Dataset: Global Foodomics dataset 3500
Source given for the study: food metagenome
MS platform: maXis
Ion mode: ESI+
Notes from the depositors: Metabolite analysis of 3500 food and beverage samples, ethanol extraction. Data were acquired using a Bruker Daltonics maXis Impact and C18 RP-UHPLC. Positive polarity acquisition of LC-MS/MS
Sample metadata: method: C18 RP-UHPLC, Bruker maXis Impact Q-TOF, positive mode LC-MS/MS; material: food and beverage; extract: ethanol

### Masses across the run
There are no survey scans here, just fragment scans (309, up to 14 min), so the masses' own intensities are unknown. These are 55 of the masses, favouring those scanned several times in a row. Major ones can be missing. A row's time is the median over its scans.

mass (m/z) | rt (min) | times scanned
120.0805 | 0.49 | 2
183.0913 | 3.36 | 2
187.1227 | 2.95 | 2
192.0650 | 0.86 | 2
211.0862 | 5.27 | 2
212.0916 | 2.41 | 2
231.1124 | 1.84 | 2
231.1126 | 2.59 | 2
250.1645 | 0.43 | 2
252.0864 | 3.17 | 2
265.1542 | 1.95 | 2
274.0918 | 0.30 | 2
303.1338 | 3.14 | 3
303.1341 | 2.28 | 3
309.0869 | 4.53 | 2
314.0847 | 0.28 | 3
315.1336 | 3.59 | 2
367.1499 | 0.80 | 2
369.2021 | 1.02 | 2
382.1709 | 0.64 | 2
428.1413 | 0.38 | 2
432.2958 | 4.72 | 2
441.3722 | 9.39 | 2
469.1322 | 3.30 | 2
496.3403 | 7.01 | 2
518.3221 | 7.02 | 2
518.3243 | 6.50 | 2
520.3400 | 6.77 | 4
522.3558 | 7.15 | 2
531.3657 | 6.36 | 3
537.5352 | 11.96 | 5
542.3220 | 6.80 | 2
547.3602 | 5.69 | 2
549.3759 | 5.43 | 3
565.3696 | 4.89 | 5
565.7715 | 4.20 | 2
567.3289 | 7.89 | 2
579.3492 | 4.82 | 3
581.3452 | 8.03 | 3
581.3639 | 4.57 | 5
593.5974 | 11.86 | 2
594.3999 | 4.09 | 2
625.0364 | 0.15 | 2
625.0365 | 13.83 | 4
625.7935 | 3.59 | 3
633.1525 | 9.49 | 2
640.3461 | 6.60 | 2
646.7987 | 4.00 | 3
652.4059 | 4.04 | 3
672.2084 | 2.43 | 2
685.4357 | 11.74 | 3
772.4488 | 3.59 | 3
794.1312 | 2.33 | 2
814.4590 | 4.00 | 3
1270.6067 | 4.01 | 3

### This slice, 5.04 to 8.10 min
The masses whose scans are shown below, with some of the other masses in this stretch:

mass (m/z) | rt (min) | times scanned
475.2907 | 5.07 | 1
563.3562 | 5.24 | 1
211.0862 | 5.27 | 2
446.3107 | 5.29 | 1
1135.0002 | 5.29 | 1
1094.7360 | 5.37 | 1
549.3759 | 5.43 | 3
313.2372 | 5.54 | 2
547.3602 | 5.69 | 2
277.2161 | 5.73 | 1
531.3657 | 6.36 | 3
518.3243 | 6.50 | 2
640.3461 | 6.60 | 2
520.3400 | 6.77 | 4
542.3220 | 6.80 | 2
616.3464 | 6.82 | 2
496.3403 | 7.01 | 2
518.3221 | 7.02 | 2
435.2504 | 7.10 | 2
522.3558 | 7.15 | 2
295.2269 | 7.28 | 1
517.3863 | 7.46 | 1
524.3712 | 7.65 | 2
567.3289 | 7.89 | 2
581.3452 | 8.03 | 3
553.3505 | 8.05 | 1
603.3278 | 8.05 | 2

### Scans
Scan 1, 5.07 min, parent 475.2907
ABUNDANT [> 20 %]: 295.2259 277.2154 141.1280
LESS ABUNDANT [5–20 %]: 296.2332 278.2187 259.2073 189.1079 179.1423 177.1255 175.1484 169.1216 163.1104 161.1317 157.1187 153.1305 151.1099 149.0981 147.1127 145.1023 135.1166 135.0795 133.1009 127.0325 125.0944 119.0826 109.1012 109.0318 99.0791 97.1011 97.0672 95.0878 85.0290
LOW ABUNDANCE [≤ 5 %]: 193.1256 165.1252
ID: Tentative composition C24H43O9+. This scan alone may not settle the call. (p = 0.73).
Fragment ions:
85.0290 = C4H5O2+
97.1011 = C7H13+
109.1012 = C8H13+
133.1009 = C10H13+
135.0795 = C9H11O+
135.1166 = C10H15+
141.1280 = C9H17O+
161.1317 = C12H17+
169.1216 = C10H17O2+
175.1484 = C13H19+
179.1423 = C12H19O+
277.2154 = C18H29O2+ (C6H14O7 lost)
295.2259 = C18H31O3+ (C6H12O6 lost)

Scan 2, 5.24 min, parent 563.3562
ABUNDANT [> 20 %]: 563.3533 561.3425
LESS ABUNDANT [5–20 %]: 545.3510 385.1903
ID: C30H52NaO8+; most likely C30H52O8 as [M+Na]+. No structure assigned.

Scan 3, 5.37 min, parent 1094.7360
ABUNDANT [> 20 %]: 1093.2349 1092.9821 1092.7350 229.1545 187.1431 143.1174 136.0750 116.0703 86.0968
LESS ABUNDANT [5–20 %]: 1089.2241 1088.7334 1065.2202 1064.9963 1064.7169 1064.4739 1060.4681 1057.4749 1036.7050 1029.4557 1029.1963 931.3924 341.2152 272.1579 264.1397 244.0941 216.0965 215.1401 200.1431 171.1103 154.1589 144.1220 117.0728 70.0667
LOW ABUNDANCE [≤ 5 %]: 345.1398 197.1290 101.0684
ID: Fragments with one fitting formula: 154.1589 C10H20N+, 116.0703 C5H10NO2+, 86.0968 C5H12N+. Formula: undetermined. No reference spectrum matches.

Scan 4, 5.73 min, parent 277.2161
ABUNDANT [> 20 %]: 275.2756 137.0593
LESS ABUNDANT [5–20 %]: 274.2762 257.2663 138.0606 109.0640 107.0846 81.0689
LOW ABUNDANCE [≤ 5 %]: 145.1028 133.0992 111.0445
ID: C18H29O2+; most likely C18H28O2 as [M+H]+. No structure assigned. (p = 0.79).
Chance of each structure for C18H28O2 [M+H]+:
2-methyl-5-undecylcyclohexa-2,5-diene-1,4-dione, CCCCCCCCCCCC1=CC(=O)C(C)=CC1=O, p=0.27
CCCCCCCCCCCC1=CC(=O)C=C(C)C1=O (in silico), p=0.06
none of these, p=0.67
Fragment ions:
81.0689 = C6H9+ (C12H20O2 lost)
107.0846 = C8H11+ (C10H18O2 lost)
109.0640 = C7H9O+ (C11H20O lost)
111.0445 = C6H7O2+ (C12H22 lost)
137.0593 = C8H9O2+ (C10H20 lost)

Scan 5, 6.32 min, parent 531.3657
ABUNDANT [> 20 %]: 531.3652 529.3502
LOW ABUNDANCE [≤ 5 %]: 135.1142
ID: Tentative composition C30H52NaO6+. This scan alone may not settle the call.

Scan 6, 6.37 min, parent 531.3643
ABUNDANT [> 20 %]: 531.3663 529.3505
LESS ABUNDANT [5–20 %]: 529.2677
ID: Tentative composition C30H52NaO6+.

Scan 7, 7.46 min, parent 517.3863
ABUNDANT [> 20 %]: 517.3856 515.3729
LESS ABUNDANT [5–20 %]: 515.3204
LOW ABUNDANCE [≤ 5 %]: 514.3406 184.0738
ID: Tentative composition C32H53O5+. This scan alone may not settle the call.

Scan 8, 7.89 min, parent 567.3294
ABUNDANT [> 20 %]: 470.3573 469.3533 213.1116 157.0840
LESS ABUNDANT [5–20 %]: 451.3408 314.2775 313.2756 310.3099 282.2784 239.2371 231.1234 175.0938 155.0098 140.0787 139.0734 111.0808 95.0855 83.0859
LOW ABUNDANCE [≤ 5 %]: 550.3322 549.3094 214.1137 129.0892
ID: Precursor loses H3PO4 to 469.3533. Fragments with one fitting formula: 111.0808 C7H11O+, 95.0855 C7H11+, 83.0859 C6H11+. Formula: undetermined. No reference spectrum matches.

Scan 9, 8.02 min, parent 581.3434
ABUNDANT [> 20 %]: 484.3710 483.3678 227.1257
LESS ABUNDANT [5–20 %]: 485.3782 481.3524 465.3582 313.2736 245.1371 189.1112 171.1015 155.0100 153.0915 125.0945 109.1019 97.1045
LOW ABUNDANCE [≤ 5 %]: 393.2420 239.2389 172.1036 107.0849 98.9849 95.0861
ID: A weak lead: PA 25:1;O2, C28H53O10P, [M+H]+. (p = 0.98).
Fragment ions:
95.0861 = C7H11+
109.1019 = C8H13+
153.0915 = C9H13O2+
155.0100 = C3H8O5P+
171.1015 = C9H15O3+
189.1112 = C9H17O4+
245.1371 = C12H21O5+
313.2736 = C19H37O3+
393.2420 = C19H38O6P+ (C9H16O4 lost)
481.3524 = C28H49O6+
483.3678 = C28H51O6+ (H3PO4 lost)

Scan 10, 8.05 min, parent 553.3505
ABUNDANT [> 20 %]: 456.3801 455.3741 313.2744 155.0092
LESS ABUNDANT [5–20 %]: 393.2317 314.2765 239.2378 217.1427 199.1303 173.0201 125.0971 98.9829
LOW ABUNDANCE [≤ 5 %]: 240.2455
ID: A weak lead: PA 24:0;O, C27H53O9P, [M+H]+. (p = 0.69).
Fragment ions:
155.0092 = C3H8O5P+
173.0201 = C3H10O6P+
217.1427 = C11H21O4+
239.2378 = C16H31O+
313.2744 = C19H37O3+
455.3741 = C27H51O5+ (H3PO4 lost)

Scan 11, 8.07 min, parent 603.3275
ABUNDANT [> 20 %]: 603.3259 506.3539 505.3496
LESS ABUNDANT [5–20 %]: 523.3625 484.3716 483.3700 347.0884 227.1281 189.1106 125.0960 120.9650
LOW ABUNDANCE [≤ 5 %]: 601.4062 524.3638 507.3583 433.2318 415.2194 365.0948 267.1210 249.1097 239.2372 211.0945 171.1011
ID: Appears at about the same time as scan 9, and the two masses fit one molecule, C28H53O10P, as [M+H]+ there and [M+Na]+ here. A weak lead: PA 25:1;O2, C28H53O10P, [M+Na]+. (p = 0.63).
Fragment ions:
125.0960 = C8H13O+
189.1106 = C9H17O4+
211.0945 = C9H16NaO4+
227.1281 = C12H19O4+
347.0884 = C12H21NaO8P+
415.2194 = C19H37NaO6P+ (C9H16O4 lost)
505.3496 = C28H50NaO6+ (H3PO4 lost)
523.3625 = C28H52NaO7+ (HPO3 lost)
603.3259 = C28H53NaO10P+ (precursor)

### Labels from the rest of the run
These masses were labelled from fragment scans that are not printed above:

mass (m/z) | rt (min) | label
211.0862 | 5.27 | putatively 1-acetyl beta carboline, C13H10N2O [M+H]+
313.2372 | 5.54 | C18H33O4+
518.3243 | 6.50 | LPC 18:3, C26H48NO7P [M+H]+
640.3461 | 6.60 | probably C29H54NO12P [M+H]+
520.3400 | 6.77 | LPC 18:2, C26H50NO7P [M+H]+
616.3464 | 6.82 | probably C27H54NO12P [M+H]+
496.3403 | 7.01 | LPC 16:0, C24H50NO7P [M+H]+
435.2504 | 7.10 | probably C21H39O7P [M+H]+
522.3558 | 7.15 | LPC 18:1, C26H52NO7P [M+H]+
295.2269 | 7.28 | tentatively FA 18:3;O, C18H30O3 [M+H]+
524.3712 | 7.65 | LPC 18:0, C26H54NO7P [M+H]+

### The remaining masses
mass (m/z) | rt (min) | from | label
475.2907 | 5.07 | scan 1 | tentatively C24H43O9+
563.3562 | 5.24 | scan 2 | probably C30H52O8 [M+Na]+
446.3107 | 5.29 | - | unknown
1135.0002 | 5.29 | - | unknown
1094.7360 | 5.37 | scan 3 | unknown
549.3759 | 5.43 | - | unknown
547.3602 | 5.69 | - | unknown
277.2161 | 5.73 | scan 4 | probably C18H28O2 [M+H]+
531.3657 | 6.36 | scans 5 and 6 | tentatively C30H52NaO6+
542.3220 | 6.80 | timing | probably [M+Na]+ of the molecule that gives 520.3400 (LPC 18:2)
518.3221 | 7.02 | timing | probably [M+Na]+ of the molecule that gives 496.3403 (LPC 16:0)
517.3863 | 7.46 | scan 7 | tentatively C32H53O5+
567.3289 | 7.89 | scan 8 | unknown
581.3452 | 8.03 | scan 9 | tentatively PA 25:1;O2, C28H53O10P [M+H]+
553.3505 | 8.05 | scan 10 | tentatively PA 24:0;O, C27H53O9P [M+H]+
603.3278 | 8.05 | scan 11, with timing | probably [M+Na]+ of the molecule that gives 581.3452 (tentatively PA 25:1;O2)

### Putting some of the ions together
- At 6.77 min, 2 masses probably come from one molecule, LPC 18:2 (C26H50NO7P): 520.3400 [M+H]+ and 542.3220 [M+Na]+.
- At 7.01 min, 2 masses probably come from one molecule, LPC 16:0 (C24H50NO7P): 496.3403 [M+H]+ and 518.3221 [M+Na]+.
- At 8.03 min, 2 masses probably come from one molecule, tentatively PA 25:1;O2 (C28H53O10P): 581.3452 [M+H]+ and 603.3278 [M+Na]+.